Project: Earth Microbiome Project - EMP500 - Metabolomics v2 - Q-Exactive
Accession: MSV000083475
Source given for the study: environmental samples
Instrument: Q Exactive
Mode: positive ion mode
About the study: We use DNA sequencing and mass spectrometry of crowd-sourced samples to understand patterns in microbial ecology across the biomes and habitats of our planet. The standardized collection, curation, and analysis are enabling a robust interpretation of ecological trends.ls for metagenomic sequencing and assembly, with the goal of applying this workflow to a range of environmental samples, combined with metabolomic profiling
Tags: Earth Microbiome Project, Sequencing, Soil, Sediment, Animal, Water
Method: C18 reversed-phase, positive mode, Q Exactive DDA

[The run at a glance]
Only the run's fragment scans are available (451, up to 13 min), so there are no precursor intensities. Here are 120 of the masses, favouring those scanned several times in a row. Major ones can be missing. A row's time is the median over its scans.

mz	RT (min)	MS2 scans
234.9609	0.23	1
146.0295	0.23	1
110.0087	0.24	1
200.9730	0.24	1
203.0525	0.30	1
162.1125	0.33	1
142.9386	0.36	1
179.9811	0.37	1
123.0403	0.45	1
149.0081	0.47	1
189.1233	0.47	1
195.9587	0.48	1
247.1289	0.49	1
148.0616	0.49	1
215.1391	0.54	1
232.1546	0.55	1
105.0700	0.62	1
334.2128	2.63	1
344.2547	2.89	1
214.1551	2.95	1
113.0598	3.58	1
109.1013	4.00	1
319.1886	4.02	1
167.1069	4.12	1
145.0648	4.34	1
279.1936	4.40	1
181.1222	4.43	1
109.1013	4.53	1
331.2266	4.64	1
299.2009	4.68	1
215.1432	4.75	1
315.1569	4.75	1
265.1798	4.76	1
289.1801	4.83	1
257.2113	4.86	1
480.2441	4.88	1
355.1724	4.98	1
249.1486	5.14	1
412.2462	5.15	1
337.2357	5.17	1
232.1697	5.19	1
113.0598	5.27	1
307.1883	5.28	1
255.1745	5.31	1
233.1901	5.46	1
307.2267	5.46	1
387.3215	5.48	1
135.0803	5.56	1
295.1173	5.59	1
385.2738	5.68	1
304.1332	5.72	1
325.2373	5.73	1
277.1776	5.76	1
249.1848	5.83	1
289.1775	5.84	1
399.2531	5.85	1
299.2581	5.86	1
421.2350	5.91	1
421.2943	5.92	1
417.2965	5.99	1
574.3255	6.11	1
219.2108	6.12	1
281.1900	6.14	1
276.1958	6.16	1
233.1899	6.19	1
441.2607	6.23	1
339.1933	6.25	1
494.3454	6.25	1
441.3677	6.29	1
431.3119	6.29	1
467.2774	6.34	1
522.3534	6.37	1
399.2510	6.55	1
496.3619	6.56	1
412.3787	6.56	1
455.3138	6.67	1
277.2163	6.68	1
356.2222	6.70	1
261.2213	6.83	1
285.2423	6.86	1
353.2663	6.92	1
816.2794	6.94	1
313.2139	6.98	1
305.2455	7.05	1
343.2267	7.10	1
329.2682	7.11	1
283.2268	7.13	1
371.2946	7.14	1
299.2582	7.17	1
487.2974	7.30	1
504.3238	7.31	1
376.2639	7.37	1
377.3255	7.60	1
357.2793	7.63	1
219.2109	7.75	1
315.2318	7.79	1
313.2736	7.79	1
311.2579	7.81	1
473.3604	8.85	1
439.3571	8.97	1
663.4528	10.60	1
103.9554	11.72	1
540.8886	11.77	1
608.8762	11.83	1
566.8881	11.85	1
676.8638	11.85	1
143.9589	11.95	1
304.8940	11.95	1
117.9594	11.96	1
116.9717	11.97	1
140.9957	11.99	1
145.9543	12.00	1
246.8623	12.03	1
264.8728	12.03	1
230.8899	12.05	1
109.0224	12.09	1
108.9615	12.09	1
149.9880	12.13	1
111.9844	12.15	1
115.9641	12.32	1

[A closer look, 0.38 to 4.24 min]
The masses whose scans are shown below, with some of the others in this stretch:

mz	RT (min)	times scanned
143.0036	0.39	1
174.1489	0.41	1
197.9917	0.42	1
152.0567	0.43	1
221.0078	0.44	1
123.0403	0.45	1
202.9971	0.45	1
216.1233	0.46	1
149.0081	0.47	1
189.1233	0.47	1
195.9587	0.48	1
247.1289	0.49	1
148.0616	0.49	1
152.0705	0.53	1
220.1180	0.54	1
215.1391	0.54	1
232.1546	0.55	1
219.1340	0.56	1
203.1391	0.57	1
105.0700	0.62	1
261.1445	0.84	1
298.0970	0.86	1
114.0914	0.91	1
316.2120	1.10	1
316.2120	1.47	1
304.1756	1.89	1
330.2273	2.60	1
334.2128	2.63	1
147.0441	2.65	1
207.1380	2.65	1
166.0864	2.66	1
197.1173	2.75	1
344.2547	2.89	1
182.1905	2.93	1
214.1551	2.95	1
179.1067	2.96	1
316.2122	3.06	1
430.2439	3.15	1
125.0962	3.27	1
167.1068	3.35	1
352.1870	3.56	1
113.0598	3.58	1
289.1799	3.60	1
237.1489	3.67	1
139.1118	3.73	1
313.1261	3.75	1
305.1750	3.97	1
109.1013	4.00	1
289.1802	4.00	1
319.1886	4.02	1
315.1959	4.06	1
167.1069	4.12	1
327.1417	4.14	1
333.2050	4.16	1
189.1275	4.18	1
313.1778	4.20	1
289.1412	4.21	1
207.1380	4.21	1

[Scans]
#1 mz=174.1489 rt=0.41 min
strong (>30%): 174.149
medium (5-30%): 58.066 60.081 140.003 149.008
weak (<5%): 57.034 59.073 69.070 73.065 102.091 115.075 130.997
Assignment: Ion formula C9H20NO2+; adduct and structure open.
Assigned peaks: 58.066: C3H8N+; 60.081: C3H10N+; 69.070: C5H9+; 73.065: C4H9O+; 102.091: C5H12NO+; 115.075: C6H11O2+; 174.149: C9H20NO2+ precursor

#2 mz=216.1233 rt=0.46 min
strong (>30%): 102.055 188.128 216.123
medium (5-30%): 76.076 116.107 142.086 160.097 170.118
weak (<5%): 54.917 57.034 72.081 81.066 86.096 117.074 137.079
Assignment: Ion formula C10H18NO4+; adduct and structure open.
Assigned peaks: 72.081: C4H10N+; 76.076: C3H10NO+; 86.096: C5H12N+; 102.055: C4H8NO2+; 116.107: C6H14NO+; 142.086: C7H12NO2+; 160.097: C7H14NO3+; 170.118: C9H16NO2+; 188.128: C9H18NO3+; 216.123: C10H18NO4+ precursor

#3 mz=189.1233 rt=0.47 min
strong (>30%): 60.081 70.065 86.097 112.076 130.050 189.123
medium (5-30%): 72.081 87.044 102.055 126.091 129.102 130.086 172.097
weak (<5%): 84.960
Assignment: Ion formula C8H17N2O3+; adduct and structure open.
Assigned peaks: 60.081: C3H10N+; 70.065: C4H8N+; 72.081: C4H10N+; 86.097: C5H12N+; 87.044: C4H7O2+; 102.055: C4H8NO2+; 112.076: C6H10NO+; 126.091: C7H12NO+; 129.102: C6H13N2O+; 130.050: C5H8NO3+; 130.086: C6H12NO2+; 172.097: C8H14NO3+; 189.123: C8H17N2O3+ precursor

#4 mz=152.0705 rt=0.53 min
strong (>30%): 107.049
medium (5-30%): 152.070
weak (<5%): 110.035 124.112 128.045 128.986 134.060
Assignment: Ion formula C8H10NO2+; adduct and structure open.
Assigned peaks: 107.049: C7H7O+; 152.070: C8H10NO2+ precursor

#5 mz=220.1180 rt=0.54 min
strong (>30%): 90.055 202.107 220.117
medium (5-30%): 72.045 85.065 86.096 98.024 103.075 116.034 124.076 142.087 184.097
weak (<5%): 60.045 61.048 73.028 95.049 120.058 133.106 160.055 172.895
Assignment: Neutral formula C9H17NO5 ([M+H]+); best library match pantothenic acid, SMILES O=C(O)CCNC(=O)C(O)C(C)(C)CO.
Assigned peaks: 72.045: C3H6NO+; 73.028: C3H5O2+; 85.065: C5H9O+; 86.096: C5H12N+; 90.055: C3H8NO2+; 95.049: C6H7O+; 98.024: C4H4NO2+; 103.075: C5H11O2+; 116.034: C4H6NO3+; 124.076: C7H10NO+; 142.087: C7H12NO2+; 184.097: C9H14NO3+; 202.107: C9H16NO4+; 220.117: C9H18NO5+ precursor

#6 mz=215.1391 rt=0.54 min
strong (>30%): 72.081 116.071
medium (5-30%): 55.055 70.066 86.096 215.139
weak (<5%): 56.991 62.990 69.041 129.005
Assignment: Valylproline, C10H18N2O3, [M+H]+, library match (level 2). SMILES CC(C)C(N)C(=O)N1CCCC1C(=O)O.
Assigned peaks: 55.055: C4H7+; 70.066: C4H8N+ pyrrolinium (proline/pyrrolidine immonium); 72.081: C4H10N+ valine immonium; 86.096: C5H12N+; 116.071: C5H10NO2+; 215.139: C10H19N2O3+ precursor

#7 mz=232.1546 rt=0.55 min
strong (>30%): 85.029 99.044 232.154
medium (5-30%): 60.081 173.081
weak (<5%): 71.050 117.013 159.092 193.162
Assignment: [M+H]+ of CAR 4:0, C11H21NO4 (rule-based lipid annotation). Branching and the place of the chain on the backbone are not determined.
Assigned peaks: 60.081: C3H10N+; 85.029: C4H5O2+; 99.044: C5H7O2+; 173.081: C8H13O4+; 232.154: C11H22NO4+ precursor

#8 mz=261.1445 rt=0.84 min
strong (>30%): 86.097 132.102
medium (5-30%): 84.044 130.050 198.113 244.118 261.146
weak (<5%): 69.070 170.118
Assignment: Putatively gamma-Glutamylleucine (C11H20N2O5, [M+H]+): CC(C)CC(NC(=O)CCC(N)C(=O)O)C(=O)O A positional isomer or stereoisomer could give the same spectrum.
Assigned peaks: 84.044: C4H6NO+; 86.097: C5H12N+; 130.050: C5H8NO3+; 132.102: C6H14NO2+; 170.118: C9H16NO2+; 198.113: C10H16NO3+; 244.118: C11H18NO5+; 261.146: C11H21N2O5+ precursor

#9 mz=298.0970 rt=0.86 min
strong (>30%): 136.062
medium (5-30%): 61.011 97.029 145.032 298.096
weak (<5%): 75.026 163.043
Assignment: [M+H]+, C11H15N5O3S, CSCC1OC(n2cnc3c(N)ncnc32)C(O)C1O, 5'-methylthioadenosine [level 2].
Assigned peaks: 61.011: C2H5S+; 75.026: C3H7S+; 97.029: C5H5O2+; 136.062: C5H6N5+ protonated adenine; 145.032: C6H9O2S+; 163.043: C6H11O3S+; 298.096: C11H16N5O3S+ precursor

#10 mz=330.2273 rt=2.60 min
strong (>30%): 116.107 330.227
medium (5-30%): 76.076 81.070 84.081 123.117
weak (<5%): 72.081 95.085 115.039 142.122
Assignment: Likely formula C17H31NO5 ([M+H]+, ion C17H32NO5+).
Ranked candidates for C17H31NO5 [M+H]+: COCCN1C(C)(C)CC(OC(=O)CCCC(=O)O)CC1(C)C (in silico), p=0.09; COCCN1C(C)(C)CC(OC(=O)CCC(=O)OC)CC1(C)C (in silico), p=0.06; something else, p=0.85
Assigned peaks: 76.076: C3H10NO+; 81.070: C6H9+; 84.081: C5H10N+; 115.039: C5H7O3+; 116.107: C6H14NO+; 123.117: C9H15+; 330.227: C17H32NO5+ precursor

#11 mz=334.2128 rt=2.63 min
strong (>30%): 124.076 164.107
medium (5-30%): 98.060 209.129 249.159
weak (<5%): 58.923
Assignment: Likely formula C18H27N3O3 ([M+H]+, ion C18H28N3O3+).
Ranked candidates for C18H27N3O3 [M+H]+: O=C1CCCN1C=CCC(CCN1CCCC1=O)N1CCCC1=O (in silico), p=0.07; O=C1CCCN1C1CC(N2CCCC2=O)CC(N2CCCC2=O)C1 (in silico), p=0.03; something else, p=0.90
Assigned peaks: 98.060: C5H8NO+; 124.076: C7H10NO+; 164.107: C10H14NO+; 209.129: C11H17N2O2+; 249.159: C14H21N2O2+

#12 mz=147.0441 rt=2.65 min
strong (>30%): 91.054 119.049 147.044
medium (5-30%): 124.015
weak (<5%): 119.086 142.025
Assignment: Ion formula C9H7O2+; adduct and structure open.
Assigned peaks: 91.054: C7H7+; 119.049: C8H7O+; 147.044: C9H7O2+ precursor

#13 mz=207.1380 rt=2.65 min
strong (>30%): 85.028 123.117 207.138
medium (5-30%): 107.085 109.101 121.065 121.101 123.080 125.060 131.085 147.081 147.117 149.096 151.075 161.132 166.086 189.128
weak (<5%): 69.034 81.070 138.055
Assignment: Ion formula C13H19O2+; adduct and structure open.
Assigned peaks: 69.034: C4H5O+; 81.070: C6H9+; 85.028: C4H5O2+; 107.085: C8H11+; 109.101: C8H13+; 121.065: C8H9O+; 121.101: C9H13+; 123.080: C8H11O+; 123.117: C9H15+; 125.060: C7H9O2+; 131.085: C10H11+; 147.081: C10H11O+; 147.117: C11H15+; 149.096: C10H13O+; 151.075: C9H11O2+; 161.132: C12H17+; 189.128: C13H17O+; 207.138: C13H19O2+ precursor

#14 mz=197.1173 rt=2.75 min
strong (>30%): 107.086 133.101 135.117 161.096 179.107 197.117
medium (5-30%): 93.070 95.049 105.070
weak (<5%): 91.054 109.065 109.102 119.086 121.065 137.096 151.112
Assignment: [M+H]+, C11H16O3, CC1(C)CC(O)CC2(C)OC(=O)C=C12, Loliolide [level 2].
Assigned peaks: 91.054: C7H7+; 93.070: C7H9+; 95.049: C6H7O+; 105.070: C8H9+; 107.086: C8H11+; 109.065: C7H9O+; 109.102: C8H13+; 119.086: C9H11+; 121.065: C8H9O+; 133.101: C10H13+; 135.117: C10H15+; 137.096: C9H13O+; 151.112: C10H15O+; 161.096: C11H13O+; 179.107: C11H15O2+; 197.117: C11H17O3+ precursor

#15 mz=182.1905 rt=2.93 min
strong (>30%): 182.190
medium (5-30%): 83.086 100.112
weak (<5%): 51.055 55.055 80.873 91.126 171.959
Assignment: Ion formula C12H24N+; adduct and structure open.
Assigned peaks: 55.055: C4H7+; 83.086: C6H11+; 100.112: C6H14N+; 182.190: C12H24N+ precursor

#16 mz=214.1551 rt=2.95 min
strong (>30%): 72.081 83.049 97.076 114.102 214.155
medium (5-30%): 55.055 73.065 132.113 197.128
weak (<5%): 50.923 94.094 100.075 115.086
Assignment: Likely formula C10H19N3O2 ([M+H]+, ion C10H20N3O2+).
Ranked candidates for C10H19N3O2 [M+H]+: CC=C(C)C(=O)OCCCCNC(=N)N (in silico), p=0.19; something else, p=0.81
Assigned peaks: 55.055: C4H7+; 72.081: C4H10N+; 73.065: C4H9O+; 83.049: C5H7O+; 97.076: C5H9N2+; 100.075: C5H10NO+; 114.102: C5H12N3+; 115.086: C5H11N2O+; 132.113: C5H14N3O+; 197.128: C10H17N2O2+; 214.155: C10H20N3O2+ precursor

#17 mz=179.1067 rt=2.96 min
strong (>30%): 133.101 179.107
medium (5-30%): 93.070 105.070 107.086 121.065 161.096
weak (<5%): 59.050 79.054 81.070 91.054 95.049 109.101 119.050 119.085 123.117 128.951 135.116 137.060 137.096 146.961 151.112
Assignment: Ion formula C11H15O2+; adduct and structure open.
Assigned peaks: 59.050: C3H7O+; 79.054: C6H7+; 81.070: C6H9+; 91.054: C7H7+; 93.070: C7H9+; 95.049: C6H7O+; 105.070: C8H9+; 107.086: C8H11+; 109.101: C8H13+; 119.050: C8H7O+; 119.085: C9H11+; 121.065: C8H9O+; 123.117: C9H15+; 133.101: C10H13+; 135.116: C10H15+; 137.060: C8H9O2+; 137.096: C9H13O+; 151.112: C10H15O+; 161.096: C11H13O+; 179.107: C11H15O2+ precursor

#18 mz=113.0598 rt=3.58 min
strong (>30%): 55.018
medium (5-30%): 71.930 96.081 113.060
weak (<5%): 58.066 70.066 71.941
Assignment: Ion formula C6H9O2+; adduct and structure open.
Assigned peaks: 55.018: C3H3O+; 113.060: C6H9O2+ precursor

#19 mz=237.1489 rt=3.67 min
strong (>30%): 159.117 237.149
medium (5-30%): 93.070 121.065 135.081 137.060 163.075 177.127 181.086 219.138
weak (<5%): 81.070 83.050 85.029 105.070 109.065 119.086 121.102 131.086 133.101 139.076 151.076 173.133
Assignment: Ion formula C14H21O3+; adduct and structure open.
Assigned peaks: 81.070: C6H9+; 83.050: C5H7O+; 85.029: C4H5O2+; 93.070: C7H9+; 105.070: C8H9+; 109.065: C7H9O+; 119.086: C9H11+; 121.065: C8H9O+; 121.102: C9H13+; 131.086: C10H11+; 133.101: C10H13+; 135.081: C9H11O+; 137.060: C8H9O2+; 139.076: C8H11O2+; 151.076: C9H11O2+; 159.117: C12H15+; 163.075: C10H11O2+; 173.133: C13H17+; 177.127: C12H17O+; 181.086: C10H13O3+; 219.138: C14H19O2+; 237.149: C14H21O3+ precursor

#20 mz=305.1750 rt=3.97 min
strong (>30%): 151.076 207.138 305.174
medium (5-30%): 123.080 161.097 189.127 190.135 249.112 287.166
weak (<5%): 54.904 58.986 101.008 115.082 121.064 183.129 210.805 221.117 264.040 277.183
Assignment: Ion formula C18H25O4+; adduct and structure open.
Assigned peaks: 123.080: C8H11O+; 151.076: C9H11O2+; 161.097: C11H13O+; 189.127: C13H17O+; 190.135: C13H18O+•; 207.138: C13H19O2+; 221.117: C13H17O3+; 249.112: C14H17O4+; 305.174: C18H25O4+ precursor

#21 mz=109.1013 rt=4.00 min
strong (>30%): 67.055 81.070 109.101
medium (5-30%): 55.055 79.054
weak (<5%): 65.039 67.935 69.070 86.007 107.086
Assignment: Ion formula C8H13+; adduct and structure open.
Assigned peaks: 55.055: C4H7+; 67.055: C5H7+; 69.070: C5H9+; 79.054: C6H7+; 81.070: C6H9+; 109.101: C8H13+ precursor

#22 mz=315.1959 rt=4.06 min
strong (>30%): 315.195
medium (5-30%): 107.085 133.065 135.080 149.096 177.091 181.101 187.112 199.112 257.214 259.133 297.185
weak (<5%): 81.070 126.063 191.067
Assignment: Ion formula C20H27O3+; adduct and structure open.
Assigned peaks: 81.070: C6H9+; 107.085: C8H11+; 133.065: C9H9O+; 135.080: C9H11O+; 149.096: C10H13O+; 177.091: C11H13O2+; 181.101: C14H13+; 187.112: C13H15O+; 199.112: C14H15O+; 259.133: C16H19O3+; 297.185: C20H25O2+; 315.195: C20H27O3+ precursor

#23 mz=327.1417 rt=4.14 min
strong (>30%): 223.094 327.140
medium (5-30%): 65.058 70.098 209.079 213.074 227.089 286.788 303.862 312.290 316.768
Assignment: Likely formula C14H24O7 ([M+Na]+, ion C14H24NaO7+).
Assigned peaks: 209.079: C9H14NaO4+; 213.074: C8H14NaO5+; 223.094: C10H16NaO4+; 227.089: C9H16NaO5+; 327.140: C14H24NaO7+ precursor

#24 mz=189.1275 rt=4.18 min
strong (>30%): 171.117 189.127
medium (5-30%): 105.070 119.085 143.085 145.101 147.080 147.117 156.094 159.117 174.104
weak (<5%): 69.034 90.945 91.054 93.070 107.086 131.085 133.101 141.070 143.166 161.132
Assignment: Ion formula C13H17O+; adduct and structure open.
Assigned peaks: 69.034: C4H5O+; 91.054: C7H7+; 93.070: C7H9+; 105.070: C8H9+; 107.086: C8H11+; 119.085: C9H11+; 131.085: C10H11+; 133.101: C10H13+; 141.070: C11H9+; 143.085: C11H11+; 145.101: C11H13+; 147.080: C10H11O+; 147.117: C11H15+; 156.094: C12H12+•; 159.117: C12H15+; 161.132: C12H17+; 171.117: C13H15+; 174.104: C12H14O+•; 189.127: C13H17O+ precursor

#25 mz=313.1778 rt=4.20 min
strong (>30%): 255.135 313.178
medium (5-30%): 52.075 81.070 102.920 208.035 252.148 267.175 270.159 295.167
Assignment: Ion formula C18H26NaO3+; adduct and structure open. Another ion of the same compound would help confirm this.
Assigned peaks: 81.070: C6H9+; 252.148: C16H21NaO+•; 255.135: C15H20NaO2+; 270.159: C16H23NaO2+•; 295.167: C18H24NaO2+; 313.178: C18H26NaO3+ precursor

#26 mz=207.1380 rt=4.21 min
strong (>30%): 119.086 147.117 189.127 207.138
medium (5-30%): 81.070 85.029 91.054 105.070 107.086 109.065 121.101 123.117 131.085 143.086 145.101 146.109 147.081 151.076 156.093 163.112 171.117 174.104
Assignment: Likely formula C13H18O2 ([M+H]+, ion C13H19O2+).
Ranked candidates for C13H18O2 [M+H]+: CC1=CCC2(O1)C(C)=CC(=O)CC2(C)C, p=0.05; 4-Oxo-b-ionone, CC(=O)C=CC1=C(C)C(=O)CCC1(C)C, p=0.05; 3,5,5-trimethyl-4-[(E)-3-oxobut-1-enyl]cyclohex-2-en-1-one, CC(=O)C=CC1C(C)=CC(=O)CC1(C)C, p=0.05; C=C1C=CCC(C)(C)C1(O)C=CC(C)=O, p=0.03; something else, p=0.82
Assigned peaks: 81.070: C6H9+; 85.029: C4H5O2+; 91.054: C7H7+; 105.070: C8H9+; 107.086: C8H11+; 109.065: C7H9O+; 119.086: C9H11+; 121.101: C9H13+; 123.117: C9H15+; 131.085: C10H11+; 143.086: C11H11+; 145.101: C11H13+; 146.109: C11H14+•; 147.081: C10H11O+; 147.117: C11H15+; 151.076: C9H11O2+; 156.093: C12H12+•; 163.112: C11H15O+; 171.117: C13H15+; 174.104: C12H14O+•; 189.127: C13H17O+; 207.138: C13H19O2+ precursor

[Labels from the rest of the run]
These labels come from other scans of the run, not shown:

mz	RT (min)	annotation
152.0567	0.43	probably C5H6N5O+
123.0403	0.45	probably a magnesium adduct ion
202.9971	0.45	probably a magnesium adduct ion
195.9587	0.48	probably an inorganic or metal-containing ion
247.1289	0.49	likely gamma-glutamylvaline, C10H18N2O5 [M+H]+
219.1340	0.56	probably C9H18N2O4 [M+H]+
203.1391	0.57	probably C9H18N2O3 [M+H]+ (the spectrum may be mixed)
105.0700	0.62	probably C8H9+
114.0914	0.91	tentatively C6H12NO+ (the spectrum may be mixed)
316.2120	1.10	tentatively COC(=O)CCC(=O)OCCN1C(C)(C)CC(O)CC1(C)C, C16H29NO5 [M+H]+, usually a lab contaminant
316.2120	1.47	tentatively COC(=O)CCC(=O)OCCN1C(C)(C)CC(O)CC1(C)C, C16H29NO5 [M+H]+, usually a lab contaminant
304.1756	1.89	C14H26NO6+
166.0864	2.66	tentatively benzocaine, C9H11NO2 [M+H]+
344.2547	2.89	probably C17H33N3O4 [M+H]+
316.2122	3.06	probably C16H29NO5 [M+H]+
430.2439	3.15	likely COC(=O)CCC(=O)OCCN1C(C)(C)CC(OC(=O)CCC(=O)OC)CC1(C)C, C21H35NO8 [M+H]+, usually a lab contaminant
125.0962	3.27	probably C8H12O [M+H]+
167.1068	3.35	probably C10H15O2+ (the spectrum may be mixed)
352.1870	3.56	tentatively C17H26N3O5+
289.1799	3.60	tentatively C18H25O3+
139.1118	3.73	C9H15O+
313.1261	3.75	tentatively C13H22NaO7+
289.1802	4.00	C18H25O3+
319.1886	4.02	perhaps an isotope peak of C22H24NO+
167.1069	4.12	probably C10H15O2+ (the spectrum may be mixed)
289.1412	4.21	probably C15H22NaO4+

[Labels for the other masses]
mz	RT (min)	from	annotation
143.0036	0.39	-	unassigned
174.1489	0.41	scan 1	C9H20NO2+
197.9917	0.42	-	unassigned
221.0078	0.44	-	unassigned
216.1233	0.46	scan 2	C10H18NO4+
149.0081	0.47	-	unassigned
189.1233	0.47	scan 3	C8H17N2O3+
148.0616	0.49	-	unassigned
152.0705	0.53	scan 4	C8H10NO2+
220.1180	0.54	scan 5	putatively pantothenic acid, C9H17NO5 [M+H]+
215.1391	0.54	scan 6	putatively Valylproline, C10H18N2O3 [M+H]+
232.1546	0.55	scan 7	CAR 4:0, C11H21NO4 [M+H]+
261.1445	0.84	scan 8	putatively gamma-Glutamylleucine or an isomer, C11H20N2O5 [M+H]+
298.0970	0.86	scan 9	putatively 5'-methylthioadenosine, C11H15N5O3S [M+H]+
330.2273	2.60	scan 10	probably C17H31NO5 [M+H]+
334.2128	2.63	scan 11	probably C18H27N3O3 [M+H]+
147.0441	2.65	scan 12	C9H7O2+
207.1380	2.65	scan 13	C13H19O2+
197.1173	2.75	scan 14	putatively Loliolide, C11H16O3 [M+H]+
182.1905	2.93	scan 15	C12H24N+
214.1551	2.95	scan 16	probably C10H19N3O2 [M+H]+
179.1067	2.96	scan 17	C11H15O2+
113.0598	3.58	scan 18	C6H9O2+
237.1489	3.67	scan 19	C14H21O3+
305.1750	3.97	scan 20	C18H25O4+
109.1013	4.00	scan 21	C8H13+
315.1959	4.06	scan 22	C20H27O3+
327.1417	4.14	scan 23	probably C14H24O7 [M+Na]+
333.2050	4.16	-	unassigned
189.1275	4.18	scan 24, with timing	probably [M+H-H2O]+ of the molecule that gives 207.1380 (C13H18O2)
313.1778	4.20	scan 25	probably C18H26NaO3+
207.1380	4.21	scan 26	probably C13H18O2 [M+H]+

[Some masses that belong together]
- At 4.21 min, 2 masses probably come from one molecule, C13H18O2: 207.1380 [M+H]+ and 189.1275 [M+H-H2O]+.